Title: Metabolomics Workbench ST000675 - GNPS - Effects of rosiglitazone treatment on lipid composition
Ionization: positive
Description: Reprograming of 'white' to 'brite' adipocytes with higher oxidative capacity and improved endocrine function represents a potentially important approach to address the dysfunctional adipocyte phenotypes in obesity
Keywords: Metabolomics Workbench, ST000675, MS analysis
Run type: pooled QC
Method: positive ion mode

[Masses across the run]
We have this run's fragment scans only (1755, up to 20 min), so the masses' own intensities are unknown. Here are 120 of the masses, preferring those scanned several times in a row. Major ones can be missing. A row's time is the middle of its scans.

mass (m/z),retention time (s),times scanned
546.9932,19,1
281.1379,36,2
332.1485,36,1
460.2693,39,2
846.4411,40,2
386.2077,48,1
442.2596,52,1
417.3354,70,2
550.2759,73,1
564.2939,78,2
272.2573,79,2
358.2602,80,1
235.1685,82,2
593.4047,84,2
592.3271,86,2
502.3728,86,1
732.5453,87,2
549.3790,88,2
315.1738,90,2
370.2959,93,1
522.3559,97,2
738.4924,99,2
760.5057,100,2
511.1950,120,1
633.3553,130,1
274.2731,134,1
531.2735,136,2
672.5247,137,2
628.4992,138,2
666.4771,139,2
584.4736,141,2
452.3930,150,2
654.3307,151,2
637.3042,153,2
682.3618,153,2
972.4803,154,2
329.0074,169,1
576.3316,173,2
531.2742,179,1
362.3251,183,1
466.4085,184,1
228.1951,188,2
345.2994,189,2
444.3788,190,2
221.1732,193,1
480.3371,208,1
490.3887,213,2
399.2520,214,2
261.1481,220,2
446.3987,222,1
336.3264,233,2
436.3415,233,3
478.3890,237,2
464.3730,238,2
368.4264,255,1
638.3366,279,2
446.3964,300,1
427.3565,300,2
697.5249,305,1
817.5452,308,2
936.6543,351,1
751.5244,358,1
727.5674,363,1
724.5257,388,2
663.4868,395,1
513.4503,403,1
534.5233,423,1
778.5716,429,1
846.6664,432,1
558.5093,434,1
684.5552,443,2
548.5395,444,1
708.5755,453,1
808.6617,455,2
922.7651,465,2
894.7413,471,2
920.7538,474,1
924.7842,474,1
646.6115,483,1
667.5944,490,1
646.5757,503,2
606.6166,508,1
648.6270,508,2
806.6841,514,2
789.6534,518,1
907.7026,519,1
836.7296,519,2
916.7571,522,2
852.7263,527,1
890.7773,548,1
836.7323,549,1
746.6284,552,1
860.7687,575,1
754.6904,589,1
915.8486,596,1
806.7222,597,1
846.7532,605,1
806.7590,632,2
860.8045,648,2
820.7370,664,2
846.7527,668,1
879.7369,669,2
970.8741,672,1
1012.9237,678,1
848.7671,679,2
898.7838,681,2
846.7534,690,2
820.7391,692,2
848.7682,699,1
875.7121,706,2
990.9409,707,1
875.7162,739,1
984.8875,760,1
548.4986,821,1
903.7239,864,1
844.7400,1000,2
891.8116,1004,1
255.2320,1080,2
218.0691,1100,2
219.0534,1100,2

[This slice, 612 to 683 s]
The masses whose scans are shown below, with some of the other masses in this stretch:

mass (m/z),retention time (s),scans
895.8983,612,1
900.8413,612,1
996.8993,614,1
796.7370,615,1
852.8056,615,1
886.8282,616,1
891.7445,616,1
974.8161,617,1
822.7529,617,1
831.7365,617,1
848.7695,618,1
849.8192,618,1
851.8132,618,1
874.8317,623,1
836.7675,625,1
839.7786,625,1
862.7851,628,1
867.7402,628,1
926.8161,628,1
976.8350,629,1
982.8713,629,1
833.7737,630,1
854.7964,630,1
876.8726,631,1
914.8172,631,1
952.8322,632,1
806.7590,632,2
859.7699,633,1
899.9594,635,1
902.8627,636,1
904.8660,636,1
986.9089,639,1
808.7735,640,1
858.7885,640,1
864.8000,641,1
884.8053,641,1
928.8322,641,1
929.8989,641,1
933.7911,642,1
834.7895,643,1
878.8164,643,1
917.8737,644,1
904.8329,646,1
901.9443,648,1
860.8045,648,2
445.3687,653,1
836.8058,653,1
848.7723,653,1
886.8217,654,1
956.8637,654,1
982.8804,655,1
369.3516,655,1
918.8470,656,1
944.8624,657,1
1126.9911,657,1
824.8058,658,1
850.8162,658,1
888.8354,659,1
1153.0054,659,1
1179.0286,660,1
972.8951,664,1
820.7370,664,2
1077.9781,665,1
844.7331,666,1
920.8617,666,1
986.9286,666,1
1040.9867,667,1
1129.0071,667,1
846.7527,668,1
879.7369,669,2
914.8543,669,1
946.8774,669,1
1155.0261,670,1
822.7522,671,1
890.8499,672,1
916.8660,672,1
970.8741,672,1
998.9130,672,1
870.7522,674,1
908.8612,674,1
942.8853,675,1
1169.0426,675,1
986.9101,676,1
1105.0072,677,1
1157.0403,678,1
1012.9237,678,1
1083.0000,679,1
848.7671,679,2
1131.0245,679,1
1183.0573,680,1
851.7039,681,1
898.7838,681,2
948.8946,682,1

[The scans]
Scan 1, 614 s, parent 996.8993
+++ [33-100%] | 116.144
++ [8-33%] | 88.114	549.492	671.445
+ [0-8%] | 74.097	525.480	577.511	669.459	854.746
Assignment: Best ion formula, uncertain: C64H118NO6+. This scan alone may not settle the call. Confidence 0.78.

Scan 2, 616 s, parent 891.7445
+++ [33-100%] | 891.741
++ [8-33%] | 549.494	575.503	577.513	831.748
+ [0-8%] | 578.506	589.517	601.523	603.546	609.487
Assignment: Best ion formula, uncertain: C56H100NaO6+.

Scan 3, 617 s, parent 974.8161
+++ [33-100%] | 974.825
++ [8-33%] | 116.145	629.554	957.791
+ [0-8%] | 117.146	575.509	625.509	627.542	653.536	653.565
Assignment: Neutral losses: NH3 to 957.791. Best ion formula, uncertain: C63H108NO6+. This scan alone may not settle the call. Confidence 0.77.

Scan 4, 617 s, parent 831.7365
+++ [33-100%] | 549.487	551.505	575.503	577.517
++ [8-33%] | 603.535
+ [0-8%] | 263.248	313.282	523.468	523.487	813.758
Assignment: Peaks explained: 575.503 C37H67O4+, 549.487 C35H65O4+. Ion C53H99O6+, likely [M+H]+ of C53H98O6; structure open. Confidence 0.97. Class: Glycerolipids.

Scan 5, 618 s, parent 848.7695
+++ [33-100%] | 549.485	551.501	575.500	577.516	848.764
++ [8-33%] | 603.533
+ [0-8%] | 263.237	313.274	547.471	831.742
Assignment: Appears at about the same time as scan 4, and together they fit one molecule, C53H98O6, as [M+H]+ there and [M+NH4]+ here. Fragment formulas: 831.742 C53H99O6+, 603.533 C39H71O4+, 551.501 C35H67O4+, 547.471 C35H63O4+. Level 3: TG 50:2 | C53H98O6 | [M+NH4]+.

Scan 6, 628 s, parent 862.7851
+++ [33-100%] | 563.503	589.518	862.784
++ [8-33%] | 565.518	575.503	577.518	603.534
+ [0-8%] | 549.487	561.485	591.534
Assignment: Lipid: TG 51:2 (C54H100O6, [M+NH4]+).

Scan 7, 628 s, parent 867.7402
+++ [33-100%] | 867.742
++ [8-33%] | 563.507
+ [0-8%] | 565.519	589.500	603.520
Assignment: Appears at about the same time as scan 6, and together they fit one molecule, C54H100O6, as [M+NH4]+ there and [M+Na]+ here. The ion is then C54H100NaO6+.

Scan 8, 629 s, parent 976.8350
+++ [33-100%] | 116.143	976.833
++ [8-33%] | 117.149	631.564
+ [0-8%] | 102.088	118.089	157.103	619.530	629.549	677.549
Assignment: Fragment formulas: 677.549 C45H73O4+, 631.564 C41H75O4+, 629.549 C41H73O4+, 619.530 C39H71O5+. Best ion formula, uncertain: C63H110NO6+. Confidence 0.75.

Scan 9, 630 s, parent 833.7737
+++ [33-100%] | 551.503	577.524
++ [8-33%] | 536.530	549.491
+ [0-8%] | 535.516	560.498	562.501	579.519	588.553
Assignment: Best ion formula, uncertain: C53H102NO5+. What was isolated is the M+1 isotope of that ion.

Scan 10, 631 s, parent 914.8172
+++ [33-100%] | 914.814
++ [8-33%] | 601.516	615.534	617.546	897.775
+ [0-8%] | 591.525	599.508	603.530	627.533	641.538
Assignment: Assigned product ions: 627.533 C41H71O4+, 615.534 C40H71O4+, 599.508 C39H67O4+. Ion formula C58H108NO6+; adduct and structure open.

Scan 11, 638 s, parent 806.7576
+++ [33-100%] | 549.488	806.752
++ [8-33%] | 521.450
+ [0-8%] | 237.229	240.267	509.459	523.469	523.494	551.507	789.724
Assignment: Best ion formula, uncertain: C51H100NO5+.

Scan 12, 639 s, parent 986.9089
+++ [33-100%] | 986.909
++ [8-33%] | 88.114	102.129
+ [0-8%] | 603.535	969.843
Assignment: Best ion formula, uncertain: C63H120NO6+. This scan alone may not settle the call.

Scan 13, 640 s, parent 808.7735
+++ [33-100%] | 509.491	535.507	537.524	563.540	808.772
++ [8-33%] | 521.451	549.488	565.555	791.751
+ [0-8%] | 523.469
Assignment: Assigned ions: 791.751 C51H99O5+, 563.540 C37H71O3+, 537.524 C35H69O3+, 535.507 C35H67O3+. Ion C51H102NO5+, likely [M+NH4]+ of C51H98O5; structure open. Confidence 1.00. Class: Glycerolipids.

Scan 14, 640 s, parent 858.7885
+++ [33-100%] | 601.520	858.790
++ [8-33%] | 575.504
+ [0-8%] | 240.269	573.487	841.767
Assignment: Fragments: 601.520 C39H69O4+, 575.504 C37H67O4+, 573.487 C37H65O4+. Best ion formula, uncertain: C55H104NO5+.

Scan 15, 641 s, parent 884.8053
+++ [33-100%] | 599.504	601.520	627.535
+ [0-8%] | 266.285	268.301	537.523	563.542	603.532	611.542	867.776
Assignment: Assigned product ions: 627.535 C41H71O4+, 601.520 C39H69O4+, 599.504 C39H67O4+. Ion C57H106NO5+, likely [M+NH4]+ of C57H102O5; structure open. Confidence 0.95. Class: Glycerolipids.

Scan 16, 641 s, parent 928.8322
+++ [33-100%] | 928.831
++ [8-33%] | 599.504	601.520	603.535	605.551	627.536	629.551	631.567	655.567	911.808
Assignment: Fragments: 911.808 C59H107O6+, 631.567 C41H75O4+, 629.551 C41H73O4+, 627.536 C41H71O4+. Level 3: TG 56:4 | C59H106O6 | [M+NH4]+.

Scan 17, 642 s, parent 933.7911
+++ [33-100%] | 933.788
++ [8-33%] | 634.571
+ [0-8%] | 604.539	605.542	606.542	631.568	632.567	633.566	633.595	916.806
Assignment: Comes out with scan 16, and the two masses fit one molecule, C59H106O6, as [M+NH4]+ there and [M+Na]+ here. The ion is then C59H106NaO6+.

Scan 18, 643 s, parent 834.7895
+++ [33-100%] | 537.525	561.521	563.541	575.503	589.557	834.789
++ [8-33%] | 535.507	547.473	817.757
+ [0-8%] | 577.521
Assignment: Assigned ions: 563.541 C37H71O3+, 537.525 C35H69O3+. Ion C53H104NO5+, likely [M+NH4]+ of C53H100O5; structure open. Confidence 0.99. Class: Glycerolipids.

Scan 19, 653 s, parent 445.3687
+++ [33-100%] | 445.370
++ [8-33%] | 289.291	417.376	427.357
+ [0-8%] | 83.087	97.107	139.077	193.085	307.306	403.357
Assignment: Neutral losses: CO to 417.376. Assigned product ions: 427.357 C29H47O2+, 417.376 C28H49O2+, 403.357 C27H47O2+, 289.291 C21H37+, 139.077 C8H11O2+, 83.087 C6H11+. Best ion formula, uncertain: C29H49O3+. Confidence 0.54.

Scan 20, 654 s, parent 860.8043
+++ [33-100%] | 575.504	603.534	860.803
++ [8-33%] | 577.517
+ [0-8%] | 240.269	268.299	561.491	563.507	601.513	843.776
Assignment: Peaks explained: 603.534 C39H71O4+, 575.504 C37H67O4+. Ion C55H106NO5+, likely [M+NH4]+ of C55H102O5; structure open. Confidence 0.97. Class: Glycerolipids.

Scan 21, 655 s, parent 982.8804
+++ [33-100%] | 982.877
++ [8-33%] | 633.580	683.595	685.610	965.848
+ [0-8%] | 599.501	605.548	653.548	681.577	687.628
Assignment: Fragment formulas: 683.595 C45H79O4+, 633.580 C41H77O4+. Ion formula C63H116NO6+; adduct and structure open.

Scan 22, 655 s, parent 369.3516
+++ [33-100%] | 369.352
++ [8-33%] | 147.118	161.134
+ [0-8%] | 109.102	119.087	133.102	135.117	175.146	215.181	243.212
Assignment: Best ion formula, uncertain: C27H45+. This scan alone may not settle the call.

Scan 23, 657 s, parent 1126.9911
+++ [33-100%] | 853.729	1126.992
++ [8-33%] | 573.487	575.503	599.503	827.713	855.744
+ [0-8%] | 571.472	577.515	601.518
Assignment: Fragments: 855.744 C55H99O6+, 853.729 C55H97O6+. Best ion formula, uncertain: C71H132NO8+. Confidence 0.67. Class: Glycerolipids.

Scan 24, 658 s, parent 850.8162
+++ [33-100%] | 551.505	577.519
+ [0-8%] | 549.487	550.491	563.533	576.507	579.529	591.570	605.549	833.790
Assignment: Fragments: 591.570 C39H75O3+, 551.505 C35H67O4+. Best ion formula, uncertain: C54H108NO5+.

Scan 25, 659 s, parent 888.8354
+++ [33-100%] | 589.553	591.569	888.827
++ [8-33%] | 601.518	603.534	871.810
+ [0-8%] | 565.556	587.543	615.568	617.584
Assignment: Assigned ions: 603.534 C39H71O4+, 591.569 C39H75O3+, 589.553 C39H73O3+. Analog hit: TG 54:3 | [M+NH4]+ | delta -13.9793 | +H2 -O. (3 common, 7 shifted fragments) So [M+NH4]+ of C57H106O5. The formula is firmer than the structure.

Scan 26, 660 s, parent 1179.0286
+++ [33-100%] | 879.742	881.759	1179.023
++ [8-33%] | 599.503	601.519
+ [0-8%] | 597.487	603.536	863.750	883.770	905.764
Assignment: Assigned product ions: 905.764 C59H101O6+, 881.759 C57H101O6+, 879.742 C57H99O6+, 863.750 C57H99O5+. Best ion formula, uncertain: C75H136NO8+. Confidence 0.66.
Possible structures for C75H132O8 [M+NH4]+ (probability):
- 0.11 CCC=CCC=CCC=CCCCCCCCC(=O)OC(COC(=O)CCCCCCCC=CCC=CCCCCC)COC(=O)CCCCCC(CCCCCCCCCCC)OC(=O)CCCCCCCC=CCCCCCCCC (in silico)
- 0.89 not listed

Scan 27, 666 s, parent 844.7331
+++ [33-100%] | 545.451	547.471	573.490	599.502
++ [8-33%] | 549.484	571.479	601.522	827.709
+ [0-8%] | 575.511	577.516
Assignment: Ion formula C51H99NNaO6+; adduct and structure open. This ion alone may not settle the call. Confidence 0.92.

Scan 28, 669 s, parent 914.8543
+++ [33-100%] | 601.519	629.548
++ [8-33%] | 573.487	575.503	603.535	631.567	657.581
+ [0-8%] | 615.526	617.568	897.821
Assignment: Fragments: 601.519 C39H69O4+, 573.487 C37H65O4+. Best ion formula, uncertain: C59H112NO5+.

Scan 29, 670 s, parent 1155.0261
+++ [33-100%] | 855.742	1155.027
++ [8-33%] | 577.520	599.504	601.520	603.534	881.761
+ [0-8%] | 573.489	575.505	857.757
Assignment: Fragment formulas: 881.761 C57H101O6+, 857.757 C55H101O6+, 855.742 C55H99O6+. Ion C73H136NO8+, likely [M+NH4]+ of C73H132O8; structure open. Confidence 0.99. Class: Glycerolipids.
Possible structures for C73H132O8 [M+NH4]+ (probability):
- 0.22 CCCCCC=CCC=CCCCCCCCC(=O)OCC(COC(=O)CCCCCCCC=CCC=CCCCCC)OC(=O)CCCCCCCC(CCCCCCCCC)OC(=O)CCCCCCCCCCCCCCC
- 0.18 CCCCCC=CCC=CCCCCCCCC(=O)OCC(COC(=O)CCCCCCCC=CCC=CCCCCC)OC(=O)CCCCCC(CCCCCCCCCCC)OC(=O)CCCCCCCCCCCCCCC
- 0.13 CCCCCC=CCC=CCCCCCCCC(=O)OCC(COC(=O)CCCCCCCC=CCC=CCCCCC)OC(=O)CCCC(CCCCCCCCCCCCC)OC(=O)CCCCCCCCCCCCCCC
- 0.47 not listed

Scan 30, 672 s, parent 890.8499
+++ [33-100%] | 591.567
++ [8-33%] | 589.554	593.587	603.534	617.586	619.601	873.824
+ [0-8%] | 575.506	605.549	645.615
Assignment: Neutral losses: NH3 to 873.824. Best ion formula, uncertain: C57H112NO5+. This ion alone may not settle the call.

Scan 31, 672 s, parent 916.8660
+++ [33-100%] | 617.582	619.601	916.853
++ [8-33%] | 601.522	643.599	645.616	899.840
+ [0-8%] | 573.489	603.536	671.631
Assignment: Neutral losses: NH3 to 899.840. Ion C59H114NO5+, likely [M+NH4]+ of C59H110O5; structure open. Confidence 0.73. Class: Glycerolipids. This scan alone may not settle the call.

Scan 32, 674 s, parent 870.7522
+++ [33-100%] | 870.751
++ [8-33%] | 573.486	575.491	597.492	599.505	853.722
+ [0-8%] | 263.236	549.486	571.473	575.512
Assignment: Assigned ions: 599.505 C39H67O4+, 597.492 C39H65O4+, 573.486 C37H65O4+. Ion formula C55H100NO6+; adduct and structure open. Confidence 1.00. Class: Glycerolipids.

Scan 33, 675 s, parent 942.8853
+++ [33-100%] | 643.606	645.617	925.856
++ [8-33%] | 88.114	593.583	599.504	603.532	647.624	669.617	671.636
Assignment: Fragments: 925.856 C61H113O5+, 671.636 C45H83O3+, 669.617 C45H81O3+, 645.617 C43H81O3+, 643.606 C43H79O3+, 603.532 C39H71O4+. Best ion formula, uncertain: C61H116NO5+.

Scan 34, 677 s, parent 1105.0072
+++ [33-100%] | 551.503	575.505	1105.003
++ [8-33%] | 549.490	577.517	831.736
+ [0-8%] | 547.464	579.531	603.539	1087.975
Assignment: No formula scored well. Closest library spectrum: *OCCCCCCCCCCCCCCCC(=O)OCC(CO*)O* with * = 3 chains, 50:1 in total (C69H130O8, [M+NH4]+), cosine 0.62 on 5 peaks; too weak to name it.

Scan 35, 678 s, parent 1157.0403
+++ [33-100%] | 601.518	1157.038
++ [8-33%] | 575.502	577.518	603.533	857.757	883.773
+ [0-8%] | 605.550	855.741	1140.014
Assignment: Fragment formulas: 1140.014 C73H135O8+, 883.773 C57H103O6+, 857.757 C55H101O6+, 855.741 C55H99O6+. Ion C73H138NO8+, likely [M+NH4]+ of C73H134O8; structure open.

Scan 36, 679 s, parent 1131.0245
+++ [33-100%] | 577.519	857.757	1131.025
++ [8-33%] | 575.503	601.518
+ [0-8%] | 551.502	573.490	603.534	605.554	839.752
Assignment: Ion C71H136NO8+, likely [M+NH4]+ of C71H132O8; structure open.

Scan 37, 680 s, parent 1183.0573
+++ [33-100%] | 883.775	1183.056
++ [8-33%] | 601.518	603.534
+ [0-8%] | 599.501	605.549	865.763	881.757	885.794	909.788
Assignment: Peaks explained: 883.775 C57H103O6+, 881.757 C57H101O6+. Ion C75H140NO8+, likely [M+NH4]+ of C75H136O8; structure open.

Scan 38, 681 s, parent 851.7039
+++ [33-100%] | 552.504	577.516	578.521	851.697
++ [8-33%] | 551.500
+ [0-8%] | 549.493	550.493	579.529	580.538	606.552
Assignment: Best ion formula, uncertain: C53H96NaO6+. This ion alone may not settle the call.

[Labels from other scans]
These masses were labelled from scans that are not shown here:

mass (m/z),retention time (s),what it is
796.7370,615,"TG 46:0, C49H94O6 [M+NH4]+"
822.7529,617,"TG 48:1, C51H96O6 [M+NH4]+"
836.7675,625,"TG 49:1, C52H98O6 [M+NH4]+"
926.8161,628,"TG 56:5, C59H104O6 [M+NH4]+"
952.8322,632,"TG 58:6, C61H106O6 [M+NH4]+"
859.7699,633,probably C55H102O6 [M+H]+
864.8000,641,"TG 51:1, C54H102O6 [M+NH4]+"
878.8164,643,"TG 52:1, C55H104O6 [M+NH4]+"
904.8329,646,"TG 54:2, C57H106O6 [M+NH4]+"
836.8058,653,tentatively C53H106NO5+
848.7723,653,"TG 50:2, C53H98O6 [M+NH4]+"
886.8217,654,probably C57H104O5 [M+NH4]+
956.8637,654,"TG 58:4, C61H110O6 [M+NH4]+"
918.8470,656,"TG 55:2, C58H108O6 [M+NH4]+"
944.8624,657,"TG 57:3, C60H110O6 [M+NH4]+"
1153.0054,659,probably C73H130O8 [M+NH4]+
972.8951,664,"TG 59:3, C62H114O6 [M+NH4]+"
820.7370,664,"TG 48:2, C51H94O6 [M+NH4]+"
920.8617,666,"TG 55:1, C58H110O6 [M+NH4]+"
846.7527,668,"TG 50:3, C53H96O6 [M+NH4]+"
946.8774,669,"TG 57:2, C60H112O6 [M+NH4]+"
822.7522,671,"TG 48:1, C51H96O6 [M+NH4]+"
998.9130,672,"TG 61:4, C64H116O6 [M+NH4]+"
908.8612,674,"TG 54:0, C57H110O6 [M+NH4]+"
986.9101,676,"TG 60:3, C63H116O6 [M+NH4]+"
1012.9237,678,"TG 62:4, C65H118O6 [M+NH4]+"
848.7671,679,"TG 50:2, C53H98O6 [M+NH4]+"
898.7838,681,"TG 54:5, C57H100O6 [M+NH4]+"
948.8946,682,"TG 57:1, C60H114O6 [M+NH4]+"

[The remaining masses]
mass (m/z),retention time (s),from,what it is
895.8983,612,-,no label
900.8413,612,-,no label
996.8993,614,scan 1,tentatively C64H118NO6+
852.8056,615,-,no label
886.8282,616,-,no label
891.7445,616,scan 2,tentatively C56H100NaO6+
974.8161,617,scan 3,tentatively C63H108NO6+
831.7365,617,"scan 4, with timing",probably [M+H]+ of the molecule that gives 848.7695 (TG 50:2)
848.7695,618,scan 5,"TG 50:2, C53H98O6 [M+NH4]+"
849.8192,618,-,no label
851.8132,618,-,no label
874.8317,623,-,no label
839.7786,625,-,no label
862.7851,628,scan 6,"TG 51:2, C54H100O6 [M+NH4]+"
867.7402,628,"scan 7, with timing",probably [M+Na]+ of the molecule that gives 862.7851 (TG 51:2)
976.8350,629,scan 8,tentatively C63H110NO6+
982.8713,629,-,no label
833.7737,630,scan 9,perhaps an isotope peak of C53H102NO5+
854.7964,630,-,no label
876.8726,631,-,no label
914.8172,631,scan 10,probably C58H108NO6+
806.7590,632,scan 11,tentatively C51H100NO5+
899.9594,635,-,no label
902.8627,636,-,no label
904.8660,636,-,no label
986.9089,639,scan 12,tentatively C63H120NO6+
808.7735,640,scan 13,probably C51H98O5 [M+NH4]+
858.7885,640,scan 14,tentatively C55H104NO5+
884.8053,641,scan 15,probably C57H102O5 [M+NH4]+
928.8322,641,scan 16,"TG 56:4, C59H106O6 [M+NH4]+"
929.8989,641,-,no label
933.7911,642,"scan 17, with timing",probably [M+Na]+ of the molecule that gives 928.8322 (TG 56:4)
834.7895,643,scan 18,probably C53H100O5 [M+NH4]+
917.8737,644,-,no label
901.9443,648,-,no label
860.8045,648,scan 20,probably C55H102O5 [M+NH4]+
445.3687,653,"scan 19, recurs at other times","tentatively C29H49O3+ (perhaps background, or a peak's tail)"
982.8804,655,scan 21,probably C63H116NO6+
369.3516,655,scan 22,tentatively C27H45+
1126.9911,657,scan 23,tentatively C71H132NO8+
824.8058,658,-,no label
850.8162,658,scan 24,tentatively C54H108NO5+
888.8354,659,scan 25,probably C57H106O5 [M+NH4]+
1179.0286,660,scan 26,tentatively C75H136NO8+
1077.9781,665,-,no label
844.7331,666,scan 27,probably C51H99NNaO6+
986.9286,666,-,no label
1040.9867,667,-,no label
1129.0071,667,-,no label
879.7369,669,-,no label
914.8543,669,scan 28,tentatively C59H112NO5+
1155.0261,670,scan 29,probably C73H132O8 [M+NH4]+
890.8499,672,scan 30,tentatively C57H112NO5+
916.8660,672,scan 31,probably C59H110O5 [M+NH4]+
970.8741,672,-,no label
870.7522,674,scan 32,C55H100NO6+
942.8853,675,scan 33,tentatively C61H116NO5+
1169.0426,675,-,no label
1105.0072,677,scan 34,no label
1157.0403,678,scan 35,probably C73H134O8 [M+NH4]+
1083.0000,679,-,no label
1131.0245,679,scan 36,probably C71H132O8 [M+NH4]+
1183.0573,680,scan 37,probably C75H136O8 [M+NH4]+
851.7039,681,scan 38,tentatively C53H96NaO6+

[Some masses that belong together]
- At 618 s, 2 masses probably come from one molecule, TG 50:2 (C53H98O6): 848.7695 [M+NH4]+ and 831.7365 [M+H]+.
- At 628 s, 2 masses probably come from one molecule, TG 51:2 (C54H100O6): 862.7851 [M+NH4]+ and 867.7402 [M+Na]+.
- At 641 s, 2 masses probably come from one molecule, TG 56:4 (C59H106O6): 928.8322 [M+NH4]+ and 933.7911 [M+Na]+.